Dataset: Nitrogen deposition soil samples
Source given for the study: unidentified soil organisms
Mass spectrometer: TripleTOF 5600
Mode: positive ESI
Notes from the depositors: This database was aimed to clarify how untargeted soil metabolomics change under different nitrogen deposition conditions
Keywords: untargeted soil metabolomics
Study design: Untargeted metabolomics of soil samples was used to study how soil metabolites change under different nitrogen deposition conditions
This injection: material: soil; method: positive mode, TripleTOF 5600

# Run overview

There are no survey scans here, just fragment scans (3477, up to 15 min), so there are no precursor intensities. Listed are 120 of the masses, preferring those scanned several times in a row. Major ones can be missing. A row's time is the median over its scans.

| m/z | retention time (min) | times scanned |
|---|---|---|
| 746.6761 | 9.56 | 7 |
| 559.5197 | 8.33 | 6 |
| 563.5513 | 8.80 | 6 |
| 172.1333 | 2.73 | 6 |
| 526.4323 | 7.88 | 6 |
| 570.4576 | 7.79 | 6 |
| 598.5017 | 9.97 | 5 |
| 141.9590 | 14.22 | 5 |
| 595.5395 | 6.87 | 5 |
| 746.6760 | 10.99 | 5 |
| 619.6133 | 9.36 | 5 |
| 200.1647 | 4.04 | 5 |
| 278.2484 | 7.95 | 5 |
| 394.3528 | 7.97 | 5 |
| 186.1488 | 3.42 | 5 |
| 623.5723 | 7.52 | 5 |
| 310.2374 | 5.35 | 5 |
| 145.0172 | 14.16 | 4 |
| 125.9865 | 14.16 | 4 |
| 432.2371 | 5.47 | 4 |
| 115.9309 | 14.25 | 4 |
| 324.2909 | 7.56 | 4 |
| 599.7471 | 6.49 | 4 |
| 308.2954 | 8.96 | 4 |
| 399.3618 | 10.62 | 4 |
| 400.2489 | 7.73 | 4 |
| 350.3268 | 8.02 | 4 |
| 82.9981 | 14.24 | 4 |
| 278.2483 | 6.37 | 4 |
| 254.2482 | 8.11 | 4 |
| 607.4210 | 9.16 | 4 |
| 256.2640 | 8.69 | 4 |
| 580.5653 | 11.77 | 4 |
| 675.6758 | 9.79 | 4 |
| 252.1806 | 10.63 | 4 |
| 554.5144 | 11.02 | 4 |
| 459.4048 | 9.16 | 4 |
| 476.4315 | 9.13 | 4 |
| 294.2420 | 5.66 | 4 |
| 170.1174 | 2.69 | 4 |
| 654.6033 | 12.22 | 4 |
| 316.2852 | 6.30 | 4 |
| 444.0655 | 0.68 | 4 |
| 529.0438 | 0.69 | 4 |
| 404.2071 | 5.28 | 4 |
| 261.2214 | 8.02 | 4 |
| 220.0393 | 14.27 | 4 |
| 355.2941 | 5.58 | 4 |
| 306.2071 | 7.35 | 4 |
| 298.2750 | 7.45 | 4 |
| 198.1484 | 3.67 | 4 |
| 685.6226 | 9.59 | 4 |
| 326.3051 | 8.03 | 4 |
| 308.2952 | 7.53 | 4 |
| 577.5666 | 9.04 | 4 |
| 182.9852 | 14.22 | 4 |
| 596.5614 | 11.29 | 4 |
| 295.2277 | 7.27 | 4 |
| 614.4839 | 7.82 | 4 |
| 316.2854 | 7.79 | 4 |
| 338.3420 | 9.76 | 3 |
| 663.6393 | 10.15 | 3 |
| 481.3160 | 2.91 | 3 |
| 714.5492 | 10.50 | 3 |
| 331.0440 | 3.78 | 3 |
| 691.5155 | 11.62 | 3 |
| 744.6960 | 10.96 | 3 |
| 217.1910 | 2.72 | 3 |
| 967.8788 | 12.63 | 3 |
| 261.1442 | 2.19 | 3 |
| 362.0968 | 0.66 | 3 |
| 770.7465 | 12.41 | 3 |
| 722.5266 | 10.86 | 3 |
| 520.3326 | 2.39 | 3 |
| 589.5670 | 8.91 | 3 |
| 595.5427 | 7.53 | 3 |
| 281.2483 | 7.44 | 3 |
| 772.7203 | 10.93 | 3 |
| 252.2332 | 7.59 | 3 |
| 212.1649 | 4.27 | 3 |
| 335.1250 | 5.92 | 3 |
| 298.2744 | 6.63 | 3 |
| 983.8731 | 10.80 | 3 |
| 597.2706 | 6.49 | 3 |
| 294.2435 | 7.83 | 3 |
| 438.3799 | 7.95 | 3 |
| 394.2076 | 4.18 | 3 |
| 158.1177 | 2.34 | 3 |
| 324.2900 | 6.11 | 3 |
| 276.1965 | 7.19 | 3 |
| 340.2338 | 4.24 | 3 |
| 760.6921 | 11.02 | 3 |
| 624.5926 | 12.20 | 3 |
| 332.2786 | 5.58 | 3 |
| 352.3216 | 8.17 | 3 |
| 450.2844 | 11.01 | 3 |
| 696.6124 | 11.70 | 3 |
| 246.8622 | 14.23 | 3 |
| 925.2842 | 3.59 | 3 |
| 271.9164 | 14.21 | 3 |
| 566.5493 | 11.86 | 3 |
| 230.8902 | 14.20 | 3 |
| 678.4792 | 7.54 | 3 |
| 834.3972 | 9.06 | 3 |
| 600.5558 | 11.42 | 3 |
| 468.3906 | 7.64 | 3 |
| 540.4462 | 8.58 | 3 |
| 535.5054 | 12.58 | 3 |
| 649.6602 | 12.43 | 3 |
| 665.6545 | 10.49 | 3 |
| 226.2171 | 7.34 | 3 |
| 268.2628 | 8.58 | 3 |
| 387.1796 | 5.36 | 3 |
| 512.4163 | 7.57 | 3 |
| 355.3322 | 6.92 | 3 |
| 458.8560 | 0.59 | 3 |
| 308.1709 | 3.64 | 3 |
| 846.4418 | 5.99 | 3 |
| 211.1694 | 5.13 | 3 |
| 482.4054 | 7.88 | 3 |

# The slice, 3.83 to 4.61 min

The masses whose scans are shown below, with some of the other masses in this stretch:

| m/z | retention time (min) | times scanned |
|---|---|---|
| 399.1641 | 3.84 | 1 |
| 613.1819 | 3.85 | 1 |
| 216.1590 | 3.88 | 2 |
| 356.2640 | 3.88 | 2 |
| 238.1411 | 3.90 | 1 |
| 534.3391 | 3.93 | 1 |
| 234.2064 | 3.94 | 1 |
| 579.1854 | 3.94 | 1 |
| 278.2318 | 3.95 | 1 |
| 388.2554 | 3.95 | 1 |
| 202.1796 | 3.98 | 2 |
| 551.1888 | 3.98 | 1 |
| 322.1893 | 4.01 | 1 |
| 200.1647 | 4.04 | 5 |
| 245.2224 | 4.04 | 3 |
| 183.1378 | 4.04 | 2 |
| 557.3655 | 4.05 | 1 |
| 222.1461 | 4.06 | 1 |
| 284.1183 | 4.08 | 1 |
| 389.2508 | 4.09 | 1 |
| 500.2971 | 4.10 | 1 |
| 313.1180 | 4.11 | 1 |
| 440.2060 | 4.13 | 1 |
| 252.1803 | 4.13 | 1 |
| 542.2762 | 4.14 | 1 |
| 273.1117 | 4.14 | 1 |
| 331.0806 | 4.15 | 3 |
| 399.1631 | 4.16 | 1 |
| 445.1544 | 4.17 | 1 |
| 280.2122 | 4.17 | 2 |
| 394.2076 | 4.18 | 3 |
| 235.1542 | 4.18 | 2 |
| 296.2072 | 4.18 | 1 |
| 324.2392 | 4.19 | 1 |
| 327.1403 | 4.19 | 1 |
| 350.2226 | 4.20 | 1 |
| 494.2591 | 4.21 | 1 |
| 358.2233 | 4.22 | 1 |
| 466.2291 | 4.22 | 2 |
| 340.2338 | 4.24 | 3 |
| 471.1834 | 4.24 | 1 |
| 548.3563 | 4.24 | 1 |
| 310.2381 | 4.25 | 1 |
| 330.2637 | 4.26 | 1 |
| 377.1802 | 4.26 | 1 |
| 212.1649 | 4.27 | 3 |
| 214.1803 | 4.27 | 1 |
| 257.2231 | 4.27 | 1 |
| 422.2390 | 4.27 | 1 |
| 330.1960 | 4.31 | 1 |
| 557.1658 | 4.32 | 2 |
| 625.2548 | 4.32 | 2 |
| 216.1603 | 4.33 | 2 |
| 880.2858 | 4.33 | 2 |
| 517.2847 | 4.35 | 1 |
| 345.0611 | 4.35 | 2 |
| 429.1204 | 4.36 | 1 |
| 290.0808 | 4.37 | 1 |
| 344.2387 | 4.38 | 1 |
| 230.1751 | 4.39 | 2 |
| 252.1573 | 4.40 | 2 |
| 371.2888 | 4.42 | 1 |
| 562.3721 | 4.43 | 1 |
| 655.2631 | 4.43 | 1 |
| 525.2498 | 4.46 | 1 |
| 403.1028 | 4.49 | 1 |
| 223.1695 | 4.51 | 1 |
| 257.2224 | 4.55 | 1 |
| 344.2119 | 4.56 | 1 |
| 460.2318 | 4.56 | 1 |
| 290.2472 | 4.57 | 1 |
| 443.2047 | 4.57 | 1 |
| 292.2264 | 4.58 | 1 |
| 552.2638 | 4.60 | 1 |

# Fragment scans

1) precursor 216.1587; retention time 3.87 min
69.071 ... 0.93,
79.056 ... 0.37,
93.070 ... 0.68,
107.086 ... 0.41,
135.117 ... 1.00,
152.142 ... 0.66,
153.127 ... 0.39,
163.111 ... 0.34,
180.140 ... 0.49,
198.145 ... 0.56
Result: Assigned product ions: 135.117 C10H15+, 93.070 C7H9+, 69.071 C5H9+. C11H22NO3+; most likely C11H21NO3 as [M+H]+. No structure assigned. Class: Fatty Acyls.
Possible structures for C11H21NO3 [M+H]+ (probability):
  11-amino-11-oxoundecanoic acid, NC(=O)CCCCCCCCCC(=O)O (in silico) 18%
  something else 82%

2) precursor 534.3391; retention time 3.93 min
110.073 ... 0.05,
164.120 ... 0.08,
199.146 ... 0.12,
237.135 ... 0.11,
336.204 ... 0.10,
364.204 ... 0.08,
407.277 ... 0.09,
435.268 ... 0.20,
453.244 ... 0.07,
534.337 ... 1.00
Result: C26H44N7O5+; most likely C26H43N7O5 as [M+H]+. No structure assigned.
Possible structures for C26H43N7O5 [M+H]+ (probability):
  CC(C)C1NC(=O)C(Cc2cnc[nH]2)NC(=O)C(C(C)C)NC(=O)C(C(C)C)NC(=O)C(C(C)C)NC1=O (in silico) 22%
  something else 78%

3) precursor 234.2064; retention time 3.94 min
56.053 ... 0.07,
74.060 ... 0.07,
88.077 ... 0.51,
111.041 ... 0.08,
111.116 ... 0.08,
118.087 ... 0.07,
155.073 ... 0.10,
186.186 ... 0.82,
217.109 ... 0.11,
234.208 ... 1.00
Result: Peaks explained: 186.186 C11H24NO+, 88.077 C4H10NO+. C12H28NO3+; most likely C12H27NO3 as [M+H]+. No structure assigned.
Possible structures for C12H27NO3 [M+H]+ (probability):
  N,N-bis(2-hydroxyethyl)octan-1-amine oxide, CCCCCCCC[N+]([O-])(CCO)CCO 48%
  something else 52%

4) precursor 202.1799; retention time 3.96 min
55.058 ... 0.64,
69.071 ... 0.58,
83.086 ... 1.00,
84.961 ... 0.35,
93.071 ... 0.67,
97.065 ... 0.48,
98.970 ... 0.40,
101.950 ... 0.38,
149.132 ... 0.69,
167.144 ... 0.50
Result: C11H24NO2+; most likely C11H23NO2 as [M+H]+. No structure assigned.
Possible structures for C11H23NO2 [M+H]+ (probability):
  11-hydroxyundecanamide, NC(=O)CCCCCCCCCCO 37%
  3-hydroxyundecanamide, CCCCCCCCC(O)CC(N)=O 6%
  something else 57%

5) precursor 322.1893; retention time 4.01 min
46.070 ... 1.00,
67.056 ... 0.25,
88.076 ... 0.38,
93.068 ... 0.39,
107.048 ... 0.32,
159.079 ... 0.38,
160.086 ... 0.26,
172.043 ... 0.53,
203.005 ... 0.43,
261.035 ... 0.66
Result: Fragments with one fitting formula: 88.076 C4H10NO+, 67.056 C5H7+.

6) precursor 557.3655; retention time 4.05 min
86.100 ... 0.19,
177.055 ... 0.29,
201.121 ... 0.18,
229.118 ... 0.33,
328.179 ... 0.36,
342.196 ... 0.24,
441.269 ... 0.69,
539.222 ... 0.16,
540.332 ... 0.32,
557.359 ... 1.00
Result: Unknown.

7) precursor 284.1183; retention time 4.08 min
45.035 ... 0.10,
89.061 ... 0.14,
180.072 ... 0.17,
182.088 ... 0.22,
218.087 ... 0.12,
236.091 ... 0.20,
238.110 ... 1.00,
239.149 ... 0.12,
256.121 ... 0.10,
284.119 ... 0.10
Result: Fragments with one fitting formula: 89.061 C4H9O2+.

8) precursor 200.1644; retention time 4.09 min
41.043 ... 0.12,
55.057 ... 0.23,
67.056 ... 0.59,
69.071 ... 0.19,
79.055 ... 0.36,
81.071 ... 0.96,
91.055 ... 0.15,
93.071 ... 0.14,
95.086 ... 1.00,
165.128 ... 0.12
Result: Peaks explained: 95.086 C7H11+, 93.071 C7H9+, 91.055 C7H7+, 81.071 C6H9+, 79.055 C6H7+, 69.071 C5H9+. The ion is C11H22NO2+.

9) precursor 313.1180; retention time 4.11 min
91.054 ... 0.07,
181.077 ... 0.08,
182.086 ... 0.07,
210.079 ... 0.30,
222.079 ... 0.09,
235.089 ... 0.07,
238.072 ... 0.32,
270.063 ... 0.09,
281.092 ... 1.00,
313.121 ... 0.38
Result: C17H17N2O4+; most likely C17H16N2O4 as [M+H]+. No structure assigned.

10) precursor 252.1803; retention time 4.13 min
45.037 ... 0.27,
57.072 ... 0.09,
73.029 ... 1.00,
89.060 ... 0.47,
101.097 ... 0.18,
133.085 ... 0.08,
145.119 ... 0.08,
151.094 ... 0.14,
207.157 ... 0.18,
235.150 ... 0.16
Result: The ion is C11H26NO5+. Another ion of the same compound would help confirm this.

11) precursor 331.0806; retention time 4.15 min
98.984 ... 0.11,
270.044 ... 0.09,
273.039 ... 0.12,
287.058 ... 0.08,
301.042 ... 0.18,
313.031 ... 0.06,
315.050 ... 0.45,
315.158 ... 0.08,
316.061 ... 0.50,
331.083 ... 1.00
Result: Peaks explained: 315.050 C16H11O7+, 273.039 C14H9O6+. The ion is C17H15O7+. Class: Flavonoids.

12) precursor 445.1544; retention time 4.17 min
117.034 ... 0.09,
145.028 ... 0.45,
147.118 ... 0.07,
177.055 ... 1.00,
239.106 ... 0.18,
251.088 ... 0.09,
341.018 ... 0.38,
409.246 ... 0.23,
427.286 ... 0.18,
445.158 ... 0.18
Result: Fragments with one fitting formula: 147.118 C11H15+.

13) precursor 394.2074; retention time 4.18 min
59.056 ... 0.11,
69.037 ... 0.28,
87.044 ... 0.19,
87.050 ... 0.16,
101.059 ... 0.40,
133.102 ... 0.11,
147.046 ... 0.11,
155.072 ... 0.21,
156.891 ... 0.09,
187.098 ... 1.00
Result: Assigned ions: 187.098 C9H15O4+, 101.059 C5H9O2+, 87.044 C4H7O2+. Ion formula probably C17H32NO9+.

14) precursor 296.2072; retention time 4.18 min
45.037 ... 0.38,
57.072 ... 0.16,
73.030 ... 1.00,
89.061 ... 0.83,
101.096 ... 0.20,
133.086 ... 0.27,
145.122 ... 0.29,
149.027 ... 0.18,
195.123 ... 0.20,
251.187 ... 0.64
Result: C13H30NO6+; most likely C13H26O6 as [M+NH4]+. No structure assigned.
Possible structures for C13H26O6 [M+NH4]+ (probability):
  CCCCOCCOCCOCCOCCOC=O (in silico) 22%
  something else 78%

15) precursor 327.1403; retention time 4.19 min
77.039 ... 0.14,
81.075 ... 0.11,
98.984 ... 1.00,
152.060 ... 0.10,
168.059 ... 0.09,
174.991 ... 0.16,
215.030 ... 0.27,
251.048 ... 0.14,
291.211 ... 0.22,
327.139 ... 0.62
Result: C14H24NaO7+; most likely C14H24O7 as [M+Na]+. No structure assigned. Another ion of the same compound would help confirm this.

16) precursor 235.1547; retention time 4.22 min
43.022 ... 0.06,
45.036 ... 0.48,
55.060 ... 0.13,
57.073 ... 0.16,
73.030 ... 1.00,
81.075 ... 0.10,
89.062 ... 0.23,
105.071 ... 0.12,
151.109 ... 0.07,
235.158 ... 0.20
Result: Ion formula probably C11H23O5+. Another ion of the same compound would help confirm this. Some main peaks are unassigned, so the spectrum may be mixed.

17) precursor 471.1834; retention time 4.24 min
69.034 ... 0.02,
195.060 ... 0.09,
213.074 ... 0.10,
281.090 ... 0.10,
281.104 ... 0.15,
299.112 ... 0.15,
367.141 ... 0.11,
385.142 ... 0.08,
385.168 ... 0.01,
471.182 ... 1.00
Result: [M+Na]+ of C20H32O11, probably CC(O)CC(=O)OC(C)CC(=O)OC(C)CC(=O)OC(C)CC(=O)OC(C)CC(=O)O. Class: Carboxylic acids and derivatives.
Possible structures for C20H32O11 [M+Na]+ (probability):
  CC(O)CC(=O)OC(C)CC(=O)OC(C)CC(=O)OC(C)CC(=O)OC(C)CC(=O)O 77%
  something else 23%

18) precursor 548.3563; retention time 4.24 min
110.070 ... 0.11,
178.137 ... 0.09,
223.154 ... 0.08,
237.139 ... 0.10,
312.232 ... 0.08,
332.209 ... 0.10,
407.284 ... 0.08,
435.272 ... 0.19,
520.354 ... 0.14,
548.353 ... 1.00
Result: Ion formula probably C27H46N7O5+. A better scan would help confirm this.

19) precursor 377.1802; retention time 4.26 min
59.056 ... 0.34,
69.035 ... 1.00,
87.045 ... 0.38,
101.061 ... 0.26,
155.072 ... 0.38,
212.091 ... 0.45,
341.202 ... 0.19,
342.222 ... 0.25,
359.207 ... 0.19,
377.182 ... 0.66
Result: The ion is C17H29O9+. A better scan would help confirm this. Some main peaks are unassigned, so the spectrum may be mixed.

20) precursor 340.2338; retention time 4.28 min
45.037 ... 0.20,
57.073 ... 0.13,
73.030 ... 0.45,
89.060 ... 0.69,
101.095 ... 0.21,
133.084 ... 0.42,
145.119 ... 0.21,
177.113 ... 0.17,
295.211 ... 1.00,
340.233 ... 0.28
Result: Fragments: 295.211 C14H31O6+, 177.113 C8H17O4+, 101.095 C6H13O+, 89.060 C4H9O2+, 73.030 C3H5O2+. C15H34NO7+; most likely C15H30O7 as [M+NH4]+. No structure assigned.
Possible structures for C15H30O7 [M+NH4]+ (probability):
  CCCCOCCOCCOCCOCCOCCOC=O (in silico) 23%
  something else 77%

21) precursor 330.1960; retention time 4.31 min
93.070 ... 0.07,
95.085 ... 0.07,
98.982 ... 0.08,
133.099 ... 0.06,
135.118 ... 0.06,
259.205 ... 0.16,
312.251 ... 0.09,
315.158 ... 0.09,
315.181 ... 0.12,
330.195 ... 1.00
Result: Ion formula probably C22H24N3+. A better scan would help confirm this.

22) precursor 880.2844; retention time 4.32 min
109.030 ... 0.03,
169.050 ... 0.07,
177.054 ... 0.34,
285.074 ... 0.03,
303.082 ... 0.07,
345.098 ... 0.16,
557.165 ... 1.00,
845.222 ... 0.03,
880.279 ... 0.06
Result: Peaks explained: 557.165 C28H29O12+, 177.054 C10H9O3+. Tentatively COc1cc(C=CC(=O)OCC2OC(COC(C)=O)(OC3OC(COC(C)=O)C(OC(C)=O)C(O)C3OC(C)=O)C(OC(=O)C=Cc3ccc(O)c(OC)c3)C2O)ccc1O or a related isomer (C40H46O21, [M+NH4]+).

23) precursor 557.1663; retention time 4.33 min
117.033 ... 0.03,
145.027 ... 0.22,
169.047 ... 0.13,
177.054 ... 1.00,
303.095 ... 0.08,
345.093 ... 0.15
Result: Fragment formulas: 345.093 C25H13O2+, 303.095 C9H19O11+, 177.054 C10H9O3+. The ion is C28H29O12+. Class: Cinnamic acids and derivatives.

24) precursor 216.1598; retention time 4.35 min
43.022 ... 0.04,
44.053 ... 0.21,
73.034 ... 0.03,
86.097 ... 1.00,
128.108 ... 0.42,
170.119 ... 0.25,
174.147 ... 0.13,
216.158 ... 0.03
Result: [M+H]+ of C11H21NO3: Ethyl 3-(N-butylacetamido)propionate, CCCCN(CCC(=O)OCC)C(C)=O. Class: Carboxylic acids and derivatives.
Possible structures for C11H21NO3 [M+H]+ (probability):
  Ethyl 3-(N-butylacetamido)propionate, CCCCN(CCC(=O)OCC)C(C)=O 93%
  something else 7%

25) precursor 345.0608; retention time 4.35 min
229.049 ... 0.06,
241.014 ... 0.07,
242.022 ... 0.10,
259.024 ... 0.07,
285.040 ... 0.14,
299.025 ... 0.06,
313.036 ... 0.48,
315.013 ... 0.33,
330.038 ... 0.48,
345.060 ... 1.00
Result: C17H13O8+; most likely C17H12O8 as [M+H]+. No structure assigned.
Possible structures for C17H12O8 [M+H]+ (probability):
  COc1cc2c(=O)oc3c(OC)c(O)cc4c(=O)oc(c1OC)c2c34 37%
  COc1c(OC)c2oc(=O)c3cc(O)c(O)c4oc(=O)c(c1C)c2c43 13%
  COc1cc2c(=O)oc3c(OC)c(OC)cc4c(=O)oc(c1O)c2c34 10%
  COc1cc2oc(=O)c3c(OC)c(O)cc4oc(=O)c(c1OC)c2c43 3%
  something else 37%

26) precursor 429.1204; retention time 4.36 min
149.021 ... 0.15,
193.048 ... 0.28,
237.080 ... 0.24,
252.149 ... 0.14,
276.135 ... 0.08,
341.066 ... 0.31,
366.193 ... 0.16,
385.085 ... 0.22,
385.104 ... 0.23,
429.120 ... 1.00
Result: Ion formula probably C22H21O9+. A better scan would help confirm this.

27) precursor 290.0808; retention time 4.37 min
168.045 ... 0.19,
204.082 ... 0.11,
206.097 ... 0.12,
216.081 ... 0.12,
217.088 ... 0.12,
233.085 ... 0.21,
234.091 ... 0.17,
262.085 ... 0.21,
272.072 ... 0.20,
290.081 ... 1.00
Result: Assigned ions: 272.072 C18H10NO2+, 262.085 C17H12NO2+. C18H12NO3+; most likely C18H11NO3 as [M+H]+. No structure assigned.
Possible structures for C18H11NO3 [M+H]+ (probability):
  O=C1C(=O)c2c([nH]c3ccccc23)C1=Cc1ccc(O)cc1 22%
  6-hydroxy-4-(1H-indol-3-yl)naphthalene-1,2-dione, O=C1C=C(c2c[nH]c3ccccc23)c2cc(O)ccc2C1=O 3%
  something else 75%

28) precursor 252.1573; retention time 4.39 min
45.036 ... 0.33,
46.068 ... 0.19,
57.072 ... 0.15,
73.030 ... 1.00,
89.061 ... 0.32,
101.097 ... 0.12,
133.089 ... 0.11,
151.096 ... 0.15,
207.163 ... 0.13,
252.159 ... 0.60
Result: C12H23NNaO3+; most likely C12H23NO3 as [M+Na]+. No structure assigned. Another ion of the same compound would help confirm this.

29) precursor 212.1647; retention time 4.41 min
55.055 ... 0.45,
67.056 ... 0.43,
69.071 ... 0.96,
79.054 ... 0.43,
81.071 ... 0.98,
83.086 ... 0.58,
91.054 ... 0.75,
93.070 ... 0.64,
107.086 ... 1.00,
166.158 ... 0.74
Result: The ion is C12H22NO2+.

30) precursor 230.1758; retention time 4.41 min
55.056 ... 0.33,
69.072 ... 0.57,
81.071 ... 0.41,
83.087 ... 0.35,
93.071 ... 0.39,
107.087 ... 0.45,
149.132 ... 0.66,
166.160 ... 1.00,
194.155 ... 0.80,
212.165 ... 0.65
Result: Appears at about the same time as scan 28, and the two masses fit one molecule, C12H23NO3, as [M+Na]+ there and [M+H]+ here. That would make the ion C12H24NO3+.

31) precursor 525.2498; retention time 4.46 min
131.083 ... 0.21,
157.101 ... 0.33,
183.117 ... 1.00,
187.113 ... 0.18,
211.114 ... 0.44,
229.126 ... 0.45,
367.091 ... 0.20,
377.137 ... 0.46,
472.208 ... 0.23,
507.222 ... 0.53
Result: Ion formula probably C30H37O8+.

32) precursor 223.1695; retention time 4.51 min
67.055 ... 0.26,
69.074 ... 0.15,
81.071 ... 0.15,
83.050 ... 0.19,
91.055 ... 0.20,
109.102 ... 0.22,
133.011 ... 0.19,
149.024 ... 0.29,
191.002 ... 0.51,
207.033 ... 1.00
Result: C14H23O2+; most likely C14H22O2 as [M+H]+. No structure assigned. Some main peaks are unassigned, so the spectrum may be mixed.

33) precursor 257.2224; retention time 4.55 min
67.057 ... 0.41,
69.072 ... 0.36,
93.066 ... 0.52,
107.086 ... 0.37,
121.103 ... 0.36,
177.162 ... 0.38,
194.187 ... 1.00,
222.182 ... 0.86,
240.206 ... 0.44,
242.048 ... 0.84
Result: The ion is C14H29N2O2+. A better scan would help confirm this.

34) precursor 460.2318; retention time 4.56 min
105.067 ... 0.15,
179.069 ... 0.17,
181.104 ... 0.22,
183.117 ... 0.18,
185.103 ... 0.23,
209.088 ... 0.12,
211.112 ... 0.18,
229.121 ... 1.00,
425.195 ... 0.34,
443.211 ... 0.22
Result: Precursor loses H2O + NH3 to 425.195. Ion formula probably C25H34NO7+. Another ion of the same compound would help confirm this.

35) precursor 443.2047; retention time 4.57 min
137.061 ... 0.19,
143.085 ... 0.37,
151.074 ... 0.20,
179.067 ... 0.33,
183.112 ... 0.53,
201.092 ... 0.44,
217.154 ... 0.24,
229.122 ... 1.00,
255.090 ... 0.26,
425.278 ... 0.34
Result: C25H31O7+; most likely C25H30O7 as [M+H]+. No structure assigned. A better scan would help confirm this.
Possible structures for C25H30O7 [M+H]+ (probability):
  C=C1CC(OC(=O)C(=CCO)CC(=O)C(C)=CCO)C2C(=C)C(=O)OC2C2C(C)=CCC12 15%
  C=C1CC(OC(=O)C(=CCO)COC(=O)C(C)=CC)C2C(=C)C(=O)OC2C2C(C)=CCC12 5%
  something else 80%

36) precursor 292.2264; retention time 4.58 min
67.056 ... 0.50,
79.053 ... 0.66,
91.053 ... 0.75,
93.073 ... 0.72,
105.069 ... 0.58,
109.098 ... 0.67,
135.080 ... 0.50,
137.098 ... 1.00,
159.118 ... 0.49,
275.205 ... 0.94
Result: Ion formula probably C18H30NO2+. Some main peaks are unassigned, so the spectrum may be mixed.

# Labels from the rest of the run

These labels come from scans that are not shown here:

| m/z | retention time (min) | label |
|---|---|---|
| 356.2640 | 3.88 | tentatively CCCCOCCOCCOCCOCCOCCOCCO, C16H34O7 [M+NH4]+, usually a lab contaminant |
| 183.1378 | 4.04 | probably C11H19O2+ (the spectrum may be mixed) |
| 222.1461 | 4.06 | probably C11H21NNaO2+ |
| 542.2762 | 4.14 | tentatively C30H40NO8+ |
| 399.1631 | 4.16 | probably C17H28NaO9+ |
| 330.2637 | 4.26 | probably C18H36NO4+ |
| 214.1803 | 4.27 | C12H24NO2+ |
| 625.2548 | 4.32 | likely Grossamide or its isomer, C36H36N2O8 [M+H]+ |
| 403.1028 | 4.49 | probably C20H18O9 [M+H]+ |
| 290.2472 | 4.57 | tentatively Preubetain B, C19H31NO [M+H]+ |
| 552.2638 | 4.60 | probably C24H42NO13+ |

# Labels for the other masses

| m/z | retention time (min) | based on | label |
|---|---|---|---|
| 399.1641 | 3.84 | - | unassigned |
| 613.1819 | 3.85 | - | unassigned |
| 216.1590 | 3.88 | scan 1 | probably C11H21NO3 [M+H]+ |
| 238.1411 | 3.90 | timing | probably [M+Na]+ of the molecule that gives 216.1590 (C11H21NO3) |
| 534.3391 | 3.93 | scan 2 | probably C26H43N7O5 [M+H]+ |
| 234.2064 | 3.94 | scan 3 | probably C12H27NO3 [M+H]+ |
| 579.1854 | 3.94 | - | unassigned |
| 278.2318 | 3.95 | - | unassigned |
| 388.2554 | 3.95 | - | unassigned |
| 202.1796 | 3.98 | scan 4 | probably C11H23NO2 [M+H]+ |
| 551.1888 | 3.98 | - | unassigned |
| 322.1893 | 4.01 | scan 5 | unassigned |
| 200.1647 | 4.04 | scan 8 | C11H22NO2+ |
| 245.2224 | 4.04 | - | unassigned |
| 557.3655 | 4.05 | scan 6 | unassigned |
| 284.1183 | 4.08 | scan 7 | unassigned |
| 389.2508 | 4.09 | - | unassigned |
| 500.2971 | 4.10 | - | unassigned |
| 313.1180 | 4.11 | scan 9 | probably C17H16N2O4 [M+H]+ |
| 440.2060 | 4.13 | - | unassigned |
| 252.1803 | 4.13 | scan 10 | probably C11H26NO5+ |
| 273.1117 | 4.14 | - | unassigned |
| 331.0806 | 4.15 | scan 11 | C17H15O7+ |
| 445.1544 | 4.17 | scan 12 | unassigned |
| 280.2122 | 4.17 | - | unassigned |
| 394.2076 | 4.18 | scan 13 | tentatively C17H32NO9+ |
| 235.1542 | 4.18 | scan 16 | tentatively C11H23O5+ (the spectrum may be mixed) |
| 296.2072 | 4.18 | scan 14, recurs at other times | probably C13H26O6 [M+NH4]+ (perhaps background, or a peak's tail) |
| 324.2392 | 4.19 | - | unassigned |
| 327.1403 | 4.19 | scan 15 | probably C14H24O7 [M+Na]+ |
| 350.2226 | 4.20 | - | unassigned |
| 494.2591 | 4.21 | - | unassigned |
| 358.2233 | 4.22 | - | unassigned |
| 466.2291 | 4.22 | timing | probably [M+NH4]+ of the molecule that gives 471.1834 (C20H32O11) |
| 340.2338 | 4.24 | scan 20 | probably C15H30O7 [M+NH4]+ |
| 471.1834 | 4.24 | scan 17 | likely CC(O)CC(=O)OC(C)CC(=O)OC(C)CC(=O)OC(C)CC(=O)OC(C)CC(=O)O, C20H32O11 [M+Na]+ |
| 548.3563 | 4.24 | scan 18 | tentatively C27H46N7O5+ |
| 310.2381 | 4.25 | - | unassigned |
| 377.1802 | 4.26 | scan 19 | probably C17H29O9+ (the spectrum may be mixed) |
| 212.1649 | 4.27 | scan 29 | C12H22NO2+ |
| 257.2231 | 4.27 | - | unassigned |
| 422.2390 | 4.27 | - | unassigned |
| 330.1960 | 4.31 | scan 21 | tentatively C22H24N3+ |
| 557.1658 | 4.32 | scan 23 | C28H29O12+ |
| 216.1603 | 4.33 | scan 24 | Ethyl 3-(N-butylacetamido)propionate, C11H21NO3 [M+H]+ |
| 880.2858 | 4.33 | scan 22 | tentatively COc1cc(C=CC(=O)OCC2OC(COC(C)=O)(OC3OC(COC(C)=O)C(OC(C)=O)C(O)C3OC(C)=O)C(OC(=O)C=Cc3ccc(O)c(OC)c3)C2O)ccc1O or an isomer, C40H46O21 [M+NH4]+ |
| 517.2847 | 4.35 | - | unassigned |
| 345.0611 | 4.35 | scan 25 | probably C17H12O8 [M+H]+ |
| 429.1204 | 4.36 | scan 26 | tentatively C22H21O9+ |
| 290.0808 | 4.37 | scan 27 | probably C18H11NO3 [M+H]+ |
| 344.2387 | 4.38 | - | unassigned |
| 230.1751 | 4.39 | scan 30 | probably C12H23NO3 [M+H]+ |
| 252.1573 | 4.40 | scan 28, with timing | probably [M+Na]+ of the molecule that gives 230.1751 (C12H23NO3) |
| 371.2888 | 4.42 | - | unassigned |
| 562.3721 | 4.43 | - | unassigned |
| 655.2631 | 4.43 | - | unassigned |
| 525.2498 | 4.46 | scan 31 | tentatively C30H37O8+ |
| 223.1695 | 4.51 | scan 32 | probably C14H22O2 [M+H]+ (the spectrum may be mixed) |
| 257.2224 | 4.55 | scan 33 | probably C14H29N2O2+ |
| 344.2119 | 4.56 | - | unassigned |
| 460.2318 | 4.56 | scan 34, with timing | probably [M+NH4]+ of the molecule that gives 443.2047 (C25H30O7) |
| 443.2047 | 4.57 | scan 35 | probably C25H30O7 [M+H]+ |
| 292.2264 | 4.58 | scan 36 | tentatively C18H30NO2+ (the spectrum may be mixed) |

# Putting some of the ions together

- At 3.88 min, 2 masses probably come from one molecule, C11H21NO3: 216.1590 [M+H]+ and 238.1411 [M+Na]+.
- At 4.24 min, 2 masses probably come from one molecule, likely CC(O)CC(=O)OC(C)CC(=O)OC(C)CC(=O)OC(C)CC(=O)OC(C)CC(=O)O (C20H32O11): 471.1834 [M+Na]+ and 466.2291 [M+NH4]+.
- At 4.39 min, 2 masses probably come from one molecule, C12H23NO3: 230.1751 [M+H]+ and 252.1573 [M+Na]+.
- At 4.57 min, 2 masses probably come from one molecule, C25H30O7: 443.2047 [M+H]+ and 460.2318 [M+NH4]+.